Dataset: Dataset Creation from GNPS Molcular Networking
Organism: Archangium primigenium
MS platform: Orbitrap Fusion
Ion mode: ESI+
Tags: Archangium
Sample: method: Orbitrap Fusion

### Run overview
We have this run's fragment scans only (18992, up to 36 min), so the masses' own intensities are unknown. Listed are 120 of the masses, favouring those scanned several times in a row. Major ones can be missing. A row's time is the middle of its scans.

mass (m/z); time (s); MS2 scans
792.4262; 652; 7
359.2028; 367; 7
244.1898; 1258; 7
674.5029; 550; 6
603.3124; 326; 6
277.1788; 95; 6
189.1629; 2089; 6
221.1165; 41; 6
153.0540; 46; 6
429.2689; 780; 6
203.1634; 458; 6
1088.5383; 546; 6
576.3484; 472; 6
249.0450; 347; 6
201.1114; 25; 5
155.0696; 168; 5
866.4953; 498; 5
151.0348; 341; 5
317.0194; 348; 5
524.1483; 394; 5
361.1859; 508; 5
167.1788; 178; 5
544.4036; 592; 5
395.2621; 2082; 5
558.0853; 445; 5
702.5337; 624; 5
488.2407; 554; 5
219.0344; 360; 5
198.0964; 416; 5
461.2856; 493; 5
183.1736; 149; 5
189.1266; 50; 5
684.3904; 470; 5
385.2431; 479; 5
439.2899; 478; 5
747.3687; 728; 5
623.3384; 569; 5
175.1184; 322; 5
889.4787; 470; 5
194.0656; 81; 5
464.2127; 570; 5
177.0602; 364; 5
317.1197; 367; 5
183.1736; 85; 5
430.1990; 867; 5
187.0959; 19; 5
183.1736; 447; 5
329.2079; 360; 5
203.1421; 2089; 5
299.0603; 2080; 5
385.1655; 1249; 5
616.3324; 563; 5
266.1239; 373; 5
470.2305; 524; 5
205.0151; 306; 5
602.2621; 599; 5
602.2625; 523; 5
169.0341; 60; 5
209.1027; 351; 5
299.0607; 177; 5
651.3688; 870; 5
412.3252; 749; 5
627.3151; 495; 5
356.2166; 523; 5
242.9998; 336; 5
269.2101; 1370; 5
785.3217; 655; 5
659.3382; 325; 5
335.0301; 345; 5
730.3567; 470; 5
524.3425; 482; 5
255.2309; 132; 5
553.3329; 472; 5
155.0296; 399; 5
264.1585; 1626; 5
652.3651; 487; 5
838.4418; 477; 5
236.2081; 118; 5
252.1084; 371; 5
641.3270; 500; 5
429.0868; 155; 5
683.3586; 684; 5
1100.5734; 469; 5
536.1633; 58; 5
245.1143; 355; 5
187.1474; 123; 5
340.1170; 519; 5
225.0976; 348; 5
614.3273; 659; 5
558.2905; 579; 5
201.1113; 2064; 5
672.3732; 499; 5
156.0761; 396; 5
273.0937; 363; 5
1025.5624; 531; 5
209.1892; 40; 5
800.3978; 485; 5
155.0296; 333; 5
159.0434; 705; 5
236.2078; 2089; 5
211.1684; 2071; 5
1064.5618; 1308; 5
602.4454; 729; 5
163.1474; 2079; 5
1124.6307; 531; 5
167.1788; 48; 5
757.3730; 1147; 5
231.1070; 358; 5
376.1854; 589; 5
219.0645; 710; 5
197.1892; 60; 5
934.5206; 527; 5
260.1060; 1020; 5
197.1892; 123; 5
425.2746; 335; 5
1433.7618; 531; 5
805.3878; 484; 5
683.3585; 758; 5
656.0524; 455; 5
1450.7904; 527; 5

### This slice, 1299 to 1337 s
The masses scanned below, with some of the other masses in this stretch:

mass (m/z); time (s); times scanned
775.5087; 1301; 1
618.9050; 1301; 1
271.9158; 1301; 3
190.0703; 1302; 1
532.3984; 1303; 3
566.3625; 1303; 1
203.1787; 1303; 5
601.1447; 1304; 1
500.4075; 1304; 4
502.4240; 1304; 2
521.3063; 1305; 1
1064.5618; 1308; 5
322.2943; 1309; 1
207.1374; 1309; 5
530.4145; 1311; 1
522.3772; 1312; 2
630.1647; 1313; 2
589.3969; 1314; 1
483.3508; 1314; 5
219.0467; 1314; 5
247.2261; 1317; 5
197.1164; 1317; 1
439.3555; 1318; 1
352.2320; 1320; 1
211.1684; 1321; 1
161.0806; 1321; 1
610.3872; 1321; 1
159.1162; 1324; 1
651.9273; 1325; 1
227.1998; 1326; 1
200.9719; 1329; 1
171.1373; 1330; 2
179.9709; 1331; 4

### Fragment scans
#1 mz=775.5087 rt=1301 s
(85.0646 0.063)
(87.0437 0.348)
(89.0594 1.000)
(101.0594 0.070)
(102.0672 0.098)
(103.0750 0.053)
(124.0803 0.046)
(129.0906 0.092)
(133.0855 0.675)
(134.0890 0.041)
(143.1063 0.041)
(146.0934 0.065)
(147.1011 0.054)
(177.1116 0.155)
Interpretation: By mass alone: 147.1011 C7H15O3+, 133.0855 C6H13O3+, 129.0906 C7H13O2+, 103.0750 C5H11O2+, 101.0594 C5H9O2+, 89.0594 C4H9O2+, 87.0437 C4H7O2+, 85.0646 C5H9O+. No formula scored well. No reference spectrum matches.

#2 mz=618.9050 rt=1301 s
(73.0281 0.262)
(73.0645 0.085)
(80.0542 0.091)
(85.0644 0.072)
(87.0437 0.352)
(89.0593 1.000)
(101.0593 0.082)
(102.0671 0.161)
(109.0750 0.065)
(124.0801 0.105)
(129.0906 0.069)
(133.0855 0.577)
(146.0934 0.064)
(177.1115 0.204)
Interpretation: By mass alone: 133.0855 C6H13O3+, 129.0906 C7H13O2+, 101.0593 C5H9O2+, 89.0593 C4H9O2+, 87.0437 C4H7O2+, 85.0644 C5H9O+, 73.0645 C4H9O+, 73.0281 C3H5O2+. No formula scored well. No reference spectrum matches.

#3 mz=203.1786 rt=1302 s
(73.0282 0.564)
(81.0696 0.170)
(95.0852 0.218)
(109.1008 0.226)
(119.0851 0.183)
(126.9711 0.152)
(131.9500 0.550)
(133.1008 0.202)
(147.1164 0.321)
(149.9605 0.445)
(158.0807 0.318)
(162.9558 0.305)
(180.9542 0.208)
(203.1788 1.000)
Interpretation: Ion formula C15H23+; adduct and structure open. Much of the strong signal is not assigned to this ion.

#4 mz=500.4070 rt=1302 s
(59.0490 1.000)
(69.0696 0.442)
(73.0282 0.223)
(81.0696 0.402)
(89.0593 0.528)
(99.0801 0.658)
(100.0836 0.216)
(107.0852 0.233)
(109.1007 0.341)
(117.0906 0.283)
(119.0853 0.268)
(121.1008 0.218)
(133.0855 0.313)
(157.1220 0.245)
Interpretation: Ion C32H54NO3+, likely [M+NH4]+ of C32H50O3; structure open.
Fragment ions: m/z 157.1220 C9H17O2+; m/z 121.1008 C9H13+; m/z 119.0853 C9H11+; m/z 117.0906 C6H13O2+; m/z 109.1007 C8H13+; m/z 107.0852 C8H11+; m/z 99.0801 C6H11O+; m/z 81.0696 C6H9+; m/z 73.0282 C3H5O2+; m/z 69.0696 C5H9+; m/z 59.0490 C3H7O+

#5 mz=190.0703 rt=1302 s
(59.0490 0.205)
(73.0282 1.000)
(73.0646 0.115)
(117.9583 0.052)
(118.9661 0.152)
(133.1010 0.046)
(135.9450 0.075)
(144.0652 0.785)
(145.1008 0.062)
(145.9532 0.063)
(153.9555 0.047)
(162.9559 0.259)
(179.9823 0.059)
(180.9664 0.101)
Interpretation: Ion C7H12NO5+, likely [M+H]+ of C7H11NO5; structure open.
Fragment ions: m/z 144.0652 C6H10NO3+ (CH2O2 lost); m/z 73.0646 C4H9O+; m/z 73.0282 C3H5O2+; m/z 59.0490 C3H7O+

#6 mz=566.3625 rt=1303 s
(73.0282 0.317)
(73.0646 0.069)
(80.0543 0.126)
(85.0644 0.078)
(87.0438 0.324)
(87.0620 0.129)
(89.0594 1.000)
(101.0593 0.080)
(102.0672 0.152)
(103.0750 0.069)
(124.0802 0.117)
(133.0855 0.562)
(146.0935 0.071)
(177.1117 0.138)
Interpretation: By mass alone: 133.0855 C6H13O3+, 103.0750 C5H11O2+, 101.0593 C5H9O2+, 89.0594 C4H9O2+, 87.0438 C4H7O2+, 85.0644 C5H9O+, 73.0646 C4H9O+, 73.0282 C3H5O2+. No formula scored well. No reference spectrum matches.

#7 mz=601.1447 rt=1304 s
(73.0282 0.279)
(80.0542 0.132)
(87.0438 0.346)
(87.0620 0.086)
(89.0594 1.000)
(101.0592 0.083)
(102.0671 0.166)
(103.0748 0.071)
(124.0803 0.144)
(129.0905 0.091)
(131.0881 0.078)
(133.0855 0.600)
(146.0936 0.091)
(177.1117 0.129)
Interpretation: By mass alone: 133.0855 C6H13O3+, 129.0905 C7H13O2+, 103.0748 C5H11O2+, 101.0592 C5H9O2+, 89.0594 C4H9O2+, 87.0438 C4H7O2+, 73.0282 C3H5O2+. Candidate ion formulas, none certain: C34H26NaO9+, score 0.21. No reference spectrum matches.

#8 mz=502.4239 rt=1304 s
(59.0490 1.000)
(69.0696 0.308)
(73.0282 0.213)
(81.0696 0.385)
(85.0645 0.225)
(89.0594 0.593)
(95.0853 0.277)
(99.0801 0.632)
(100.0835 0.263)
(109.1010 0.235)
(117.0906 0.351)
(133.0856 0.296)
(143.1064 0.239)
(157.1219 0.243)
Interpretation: Ion formula C32H56NO3+; adduct and structure open. This scan alone may not settle the call.
Fragment ions: m/z 157.1219 C9H17O2+; m/z 143.1064 C8H15O2+; m/z 117.0906 C6H13O2+; m/z 109.1010 C8H13+; m/z 99.0801 C6H11O+; m/z 95.0853 C7H11+; m/z 85.0645 C5H9O+; m/z 81.0696 C6H9+; m/z 73.0282 C3H5O2+; m/z 69.0696 C5H9+; m/z 59.0490 C3H7O+

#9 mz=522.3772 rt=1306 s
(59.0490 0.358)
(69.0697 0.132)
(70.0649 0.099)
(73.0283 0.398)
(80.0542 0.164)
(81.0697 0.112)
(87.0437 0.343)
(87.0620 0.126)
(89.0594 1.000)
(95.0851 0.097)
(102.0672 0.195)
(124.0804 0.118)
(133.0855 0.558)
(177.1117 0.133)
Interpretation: Candidate ion formulas, none certain: C30H52NO6+, score 0.83. Assuming C30H52NO6+: peaks explained: 95.0851 C7H11+, 87.0437 C4H7O2+, 81.0697 C6H9+, 73.0283 C3H5O2+, 70.0649 C4H8N+, 69.0697 C5H9+, 59.0490 C3H7O+. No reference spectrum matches.

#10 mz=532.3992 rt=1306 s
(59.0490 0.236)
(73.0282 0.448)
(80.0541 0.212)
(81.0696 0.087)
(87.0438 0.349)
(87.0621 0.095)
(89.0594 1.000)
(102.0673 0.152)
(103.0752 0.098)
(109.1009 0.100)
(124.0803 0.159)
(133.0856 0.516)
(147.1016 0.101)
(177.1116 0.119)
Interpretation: By mass alone: 133.0856 C6H13O3+, 109.1009 C8H13+, 103.0752 C5H11O2+, 89.0594 C4H9O2+, 87.0438 C4H7O2+, 81.0696 C6H9+, 73.0282 C3H5O2+, 59.0490 C3H7O+. No formula scored well. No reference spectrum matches.

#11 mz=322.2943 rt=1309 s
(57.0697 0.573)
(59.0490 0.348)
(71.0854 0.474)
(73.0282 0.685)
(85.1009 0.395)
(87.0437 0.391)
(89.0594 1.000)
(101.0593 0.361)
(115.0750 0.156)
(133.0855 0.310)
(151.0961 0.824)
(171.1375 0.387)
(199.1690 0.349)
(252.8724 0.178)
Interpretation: [M+NH4]+ of C17H36O4; a weak lead is 2-[2-(2-undecoxyethoxy)ethoxy]ethanol, CCCCCCCCCCCOCCOCCOCCO or something close to it. Likely class: Organooxygen compounds.
Fragment ions: m/z 171.1375 C10H19O2+; m/z 151.0961 C6H15O4+; m/z 115.0750 C6H11O2+; m/z 101.0593 C5H9O2+; m/z 87.0437 C4H7O2+; m/z 85.1009 C6H13+; m/z 73.0282 C3H5O2+; m/z 71.0854 C5H11+; m/z 59.0490 C3H7O+; m/z 57.0697 C4H9+

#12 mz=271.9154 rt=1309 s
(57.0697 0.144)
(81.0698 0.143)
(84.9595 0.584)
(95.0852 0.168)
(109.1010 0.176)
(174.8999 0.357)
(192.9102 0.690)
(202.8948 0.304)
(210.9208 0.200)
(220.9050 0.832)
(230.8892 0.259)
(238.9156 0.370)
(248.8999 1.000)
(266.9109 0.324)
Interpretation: By mass alone: 57.0697 C4H9+. No formula scored well. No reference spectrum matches.

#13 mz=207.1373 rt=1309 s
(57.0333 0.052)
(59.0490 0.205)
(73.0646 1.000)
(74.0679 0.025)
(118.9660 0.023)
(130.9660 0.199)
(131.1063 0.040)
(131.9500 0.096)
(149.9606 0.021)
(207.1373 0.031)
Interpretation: Best ion formula, uncertain: C13H19O2+.
Fragment ions: m/z 207.1373 C13H19O2+ (precursor); m/z 73.0646 C4H9O+; m/z 59.0490 C3H7O+; m/z 57.0333 C3H5O+

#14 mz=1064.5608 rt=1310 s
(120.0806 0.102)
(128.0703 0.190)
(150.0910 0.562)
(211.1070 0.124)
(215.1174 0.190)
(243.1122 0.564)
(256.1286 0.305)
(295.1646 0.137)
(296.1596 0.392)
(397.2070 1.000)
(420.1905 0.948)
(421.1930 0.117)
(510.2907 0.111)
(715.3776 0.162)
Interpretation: By mass alone: 150.0910 C9H12NO+, 128.0703 C6H10NO2+, 120.0806 C8H10N+. No formula scored well. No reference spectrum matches.

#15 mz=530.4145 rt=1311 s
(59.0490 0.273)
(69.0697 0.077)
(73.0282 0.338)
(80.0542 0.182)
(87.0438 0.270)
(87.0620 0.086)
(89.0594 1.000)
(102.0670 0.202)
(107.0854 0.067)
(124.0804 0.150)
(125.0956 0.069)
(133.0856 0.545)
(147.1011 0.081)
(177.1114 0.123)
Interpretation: By mass alone: 147.1011 C7H15O3+, 133.0856 C6H13O3+, 125.0956 C8H13O+, 107.0854 C8H11+, 89.0594 C4H9O2+, 87.0438 C4H7O2+, 73.0282 C3H5O2+, 69.0697 C5H9+, 59.0490 C3H7O+. Candidate ion formulas, none certain: C28H56N3O6+, score 0.17. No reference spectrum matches.

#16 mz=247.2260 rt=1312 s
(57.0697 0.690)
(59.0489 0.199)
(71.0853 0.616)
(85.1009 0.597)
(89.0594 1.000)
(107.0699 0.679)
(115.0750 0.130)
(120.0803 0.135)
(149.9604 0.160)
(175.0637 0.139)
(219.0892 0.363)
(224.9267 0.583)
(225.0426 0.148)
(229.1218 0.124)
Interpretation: By mass alone: 107.0699 C4H11O3+, 89.0594 C4H9O2+, 85.1009 C6H13+, 71.0853 C5H11+, 59.0489 C3H7O+, 57.0697 C4H9+. No formula scored well. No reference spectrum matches.

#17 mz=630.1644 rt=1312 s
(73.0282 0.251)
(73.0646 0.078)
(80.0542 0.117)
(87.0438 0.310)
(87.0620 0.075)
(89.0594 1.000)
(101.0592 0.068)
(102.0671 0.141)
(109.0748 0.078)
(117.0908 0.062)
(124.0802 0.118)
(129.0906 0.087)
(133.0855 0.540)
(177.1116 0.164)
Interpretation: Candidate ion formulas, none certain: C26H32NO17+, score 0.89. Top candidate: [M+NH4]+ of C26H28O17. Assuming C26H32NO17+: assigned ions: 177.1116 C8H17O4+, 133.0855 C6H13O3+, 129.0906 C7H13O2+, 117.0908 C6H13O2+, 101.0592 C5H9O2+, 89.0594 C4H9O2+, 87.0438 C4H7O2+, 73.0646 C4H9O+, 73.0282 C3H5O2+. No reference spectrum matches.

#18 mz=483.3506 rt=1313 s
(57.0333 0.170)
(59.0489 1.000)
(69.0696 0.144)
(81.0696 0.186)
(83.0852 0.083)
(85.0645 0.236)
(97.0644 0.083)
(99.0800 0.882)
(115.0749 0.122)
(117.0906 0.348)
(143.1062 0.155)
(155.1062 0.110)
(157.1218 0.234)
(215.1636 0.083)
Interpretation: [M+H]+ of C24H50O9; probably PPG (8), CC(O)COC(C)COC(C)COC(C)COC(C)COC(C)COC(C)COC(C)CO or a near isomer.
Fragment ions: m/z 215.1636 C12H23O3+; m/z 157.1218 C9H17O2+; m/z 155.1062 C9H15O2+; m/z 143.1062 C8H15O2+; m/z 117.0906 C6H13O2+; m/z 115.0749 C6H11O2+; m/z 99.0800 C6H11O+; m/z 97.0644 C6H9O+; m/z 85.0645 C5H9O+; m/z 83.0852 C6H11+; m/z 81.0696 C6H9+; m/z 69.0696 C5H9+; m/z 59.0489 C3H7O+; m/z 57.0333 C3H5O+

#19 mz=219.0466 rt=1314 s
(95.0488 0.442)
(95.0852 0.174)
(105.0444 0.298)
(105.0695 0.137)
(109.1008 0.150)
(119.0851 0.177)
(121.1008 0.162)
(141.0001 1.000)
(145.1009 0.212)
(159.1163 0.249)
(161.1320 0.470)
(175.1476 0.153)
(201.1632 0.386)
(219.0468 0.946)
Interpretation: [M+H]+ of C12H10O2S: Diphenylsulfone, O=S(=O)(c1ccccc1)c1ccccc1.

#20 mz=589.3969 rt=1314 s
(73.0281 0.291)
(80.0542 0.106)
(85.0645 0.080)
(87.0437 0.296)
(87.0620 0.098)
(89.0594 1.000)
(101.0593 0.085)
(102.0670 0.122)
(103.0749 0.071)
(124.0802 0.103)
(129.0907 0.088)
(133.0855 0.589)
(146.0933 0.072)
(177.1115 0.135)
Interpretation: By mass alone: 133.0855 C6H13O3+, 129.0907 C7H13O2+, 103.0749 C5H11O2+, 101.0593 C5H9O2+, 89.0594 C4H9O2+, 87.0437 C4H7O2+, 85.0645 C5H9O+, 73.0281 C3H5O2+. No formula scored well. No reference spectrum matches.

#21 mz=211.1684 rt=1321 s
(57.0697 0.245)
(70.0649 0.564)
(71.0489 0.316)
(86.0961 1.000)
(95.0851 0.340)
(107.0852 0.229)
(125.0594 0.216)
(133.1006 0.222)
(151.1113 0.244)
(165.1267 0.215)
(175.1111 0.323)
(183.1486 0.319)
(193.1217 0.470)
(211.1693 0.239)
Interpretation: Neutral losses: C2H6O to 165.1267. By mass alone: 165.1267 C11H17O+, 151.1113 C10H15O+, 125.0594 C7H9O2+, 107.0852 C8H11+, 95.0851 C7H11+, 71.0489 C4H7O+, 57.0697 C4H9+. No formula scored well. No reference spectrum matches.

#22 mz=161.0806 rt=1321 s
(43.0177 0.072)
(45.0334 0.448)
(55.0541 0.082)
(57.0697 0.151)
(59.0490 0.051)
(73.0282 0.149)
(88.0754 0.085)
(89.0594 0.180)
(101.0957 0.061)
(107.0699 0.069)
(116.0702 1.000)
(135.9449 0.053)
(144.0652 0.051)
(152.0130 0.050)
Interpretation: Ion C7H13O4+, likely [M+H]+ of C7H12O4; structure open. Much of the strong signal is not assigned to this ion.

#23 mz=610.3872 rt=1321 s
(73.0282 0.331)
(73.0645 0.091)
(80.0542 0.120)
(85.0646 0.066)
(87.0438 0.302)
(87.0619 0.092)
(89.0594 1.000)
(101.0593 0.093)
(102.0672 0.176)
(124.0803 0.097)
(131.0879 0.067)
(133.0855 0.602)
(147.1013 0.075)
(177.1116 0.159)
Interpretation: By mass alone: 147.1013 C7H15O3+, 133.0855 C6H13O3+, 101.0593 C5H9O2+, 89.0594 C4H9O2+, 87.0438 C4H7O2+, 85.0646 C5H9O+, 73.0645 C4H9O+, 73.0282 C3H5O2+. No formula scored well. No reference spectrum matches.

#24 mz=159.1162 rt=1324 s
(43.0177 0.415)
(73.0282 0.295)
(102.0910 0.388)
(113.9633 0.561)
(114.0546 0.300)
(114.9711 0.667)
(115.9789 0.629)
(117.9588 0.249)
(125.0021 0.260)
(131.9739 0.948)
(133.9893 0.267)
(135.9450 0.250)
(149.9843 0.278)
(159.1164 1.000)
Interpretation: Best ion formula, uncertain: C12H15+. This spectrum alone may not be enough to confirm it. Much of the strong signal is not assigned to this ion.

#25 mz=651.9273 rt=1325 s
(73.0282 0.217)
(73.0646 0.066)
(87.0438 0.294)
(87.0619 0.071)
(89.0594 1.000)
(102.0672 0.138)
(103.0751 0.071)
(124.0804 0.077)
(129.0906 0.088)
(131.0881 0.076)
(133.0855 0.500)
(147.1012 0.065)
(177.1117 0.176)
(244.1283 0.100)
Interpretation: By mass alone: 147.1012 C7H15O3+, 133.0855 C6H13O3+, 129.0906 C7H13O2+, 103.0751 C5H11O2+, 89.0594 C4H9O2+, 87.0438 C4H7O2+, 73.0646 C4H9O+, 73.0282 C3H5O2+. No formula scored well. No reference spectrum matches.

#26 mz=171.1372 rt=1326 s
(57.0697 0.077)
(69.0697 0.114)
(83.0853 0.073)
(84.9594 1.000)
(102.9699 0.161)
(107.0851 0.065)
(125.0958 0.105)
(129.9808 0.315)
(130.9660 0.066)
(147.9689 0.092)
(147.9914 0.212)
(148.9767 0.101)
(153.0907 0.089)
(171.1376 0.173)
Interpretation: Ion C10H19O2+, likely [M+H]+ of C10H18O2; structure open. Much of the strong signal is not assigned to this ion.

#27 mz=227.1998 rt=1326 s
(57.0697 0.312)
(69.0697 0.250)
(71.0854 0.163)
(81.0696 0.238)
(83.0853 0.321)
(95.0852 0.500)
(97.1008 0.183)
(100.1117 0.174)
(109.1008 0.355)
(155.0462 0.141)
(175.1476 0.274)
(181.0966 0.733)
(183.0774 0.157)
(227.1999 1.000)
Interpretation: Ion formula C14H27O2+; adduct and structure open. May be an in-source fragment.
Fragment ions: m/z 227.1999 C14H27O2+ (precursor); m/z 175.1476 C13H19+; m/z 109.1008 C8H13+; m/z 97.1008 C7H13+; m/z 95.0852 C7H11+; m/z 83.0853 C6H11+; m/z 81.0696 C6H9+; m/z 71.0854 C5H11+; m/z 69.0697 C5H9+; m/z 57.0697 C4H9+

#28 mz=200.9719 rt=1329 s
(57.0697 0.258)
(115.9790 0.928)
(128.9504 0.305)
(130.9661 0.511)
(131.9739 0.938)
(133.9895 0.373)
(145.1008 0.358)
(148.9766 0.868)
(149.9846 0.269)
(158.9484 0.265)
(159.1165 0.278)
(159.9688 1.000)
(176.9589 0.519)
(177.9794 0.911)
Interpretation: Reads as inorganic or metal-containing ion.

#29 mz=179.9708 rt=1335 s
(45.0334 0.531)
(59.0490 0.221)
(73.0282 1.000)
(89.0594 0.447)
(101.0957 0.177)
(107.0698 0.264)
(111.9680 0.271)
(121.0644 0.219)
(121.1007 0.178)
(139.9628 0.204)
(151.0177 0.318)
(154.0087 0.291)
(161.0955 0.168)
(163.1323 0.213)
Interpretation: No formula scored well. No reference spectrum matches.

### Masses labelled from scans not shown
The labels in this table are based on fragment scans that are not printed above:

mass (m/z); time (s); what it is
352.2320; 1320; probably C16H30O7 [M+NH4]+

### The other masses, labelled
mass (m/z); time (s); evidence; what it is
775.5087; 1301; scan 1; unknown
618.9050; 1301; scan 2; unknown
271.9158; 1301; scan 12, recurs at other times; unknown (perhaps background, or a peak's tail)
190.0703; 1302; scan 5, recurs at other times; probably C7H11NO5 [M+H]+ (perhaps background, or a peak's tail)
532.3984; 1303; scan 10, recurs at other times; unknown (perhaps background, or a peak's tail)
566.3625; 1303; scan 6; unknown
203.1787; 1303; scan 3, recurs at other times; probably C15H23+ (the spectrum may be mixed) (perhaps background, or a peak's tail)
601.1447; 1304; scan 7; unknown
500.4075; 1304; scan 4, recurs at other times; probably C32H50O3 [M+NH4]+ (perhaps background, or a peak's tail)
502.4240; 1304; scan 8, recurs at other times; probably C32H56NO3+ (perhaps background, or a peak's tail)
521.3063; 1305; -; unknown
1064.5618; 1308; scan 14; unknown
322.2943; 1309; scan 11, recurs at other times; tentatively 2-[2-(2-undecoxyethoxy)ethoxy]ethanol or an isomer, C17H36O4 [M+NH4]+, usually a lab contaminant (perhaps background, or a peak's tail)
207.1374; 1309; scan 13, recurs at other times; tentatively C13H19O2+ (perhaps background, or a peak's tail)
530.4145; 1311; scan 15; unknown
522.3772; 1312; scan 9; unknown
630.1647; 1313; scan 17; unknown
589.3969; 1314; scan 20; unknown
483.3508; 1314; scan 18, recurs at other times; likely PPG (8) or an isomer, C24H50O9 [M+H]+, usually a lab contaminant (perhaps background, or a peak's tail)
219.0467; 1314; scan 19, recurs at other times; likely Diphenylsulfone, C12H10O2S [M+H]+, usually a lab contaminant (perhaps background, or a peak's tail)
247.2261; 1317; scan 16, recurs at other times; unknown (perhaps background, or a peak's tail)
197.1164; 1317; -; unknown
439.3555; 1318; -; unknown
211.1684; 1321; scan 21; unknown
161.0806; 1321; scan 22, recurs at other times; probably C7H12O4 [M+H]+ (the spectrum may be mixed) (perhaps background, or a peak's tail)
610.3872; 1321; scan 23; unknown
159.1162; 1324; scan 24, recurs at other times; tentatively C12H15+ (the spectrum may be mixed) (perhaps background, or a peak's tail)
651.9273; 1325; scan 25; unknown
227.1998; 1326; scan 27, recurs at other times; C14H27O2+ (perhaps background, or a peak's tail)
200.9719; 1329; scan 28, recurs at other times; probably an inorganic or metal-containing ion (perhaps background, or a peak's tail)
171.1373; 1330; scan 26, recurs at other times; probably C10H18O2 [M+H]+ (the spectrum may be mixed) (perhaps background, or a peak's tail)
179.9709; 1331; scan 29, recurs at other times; unknown (perhaps background, or a peak's tail)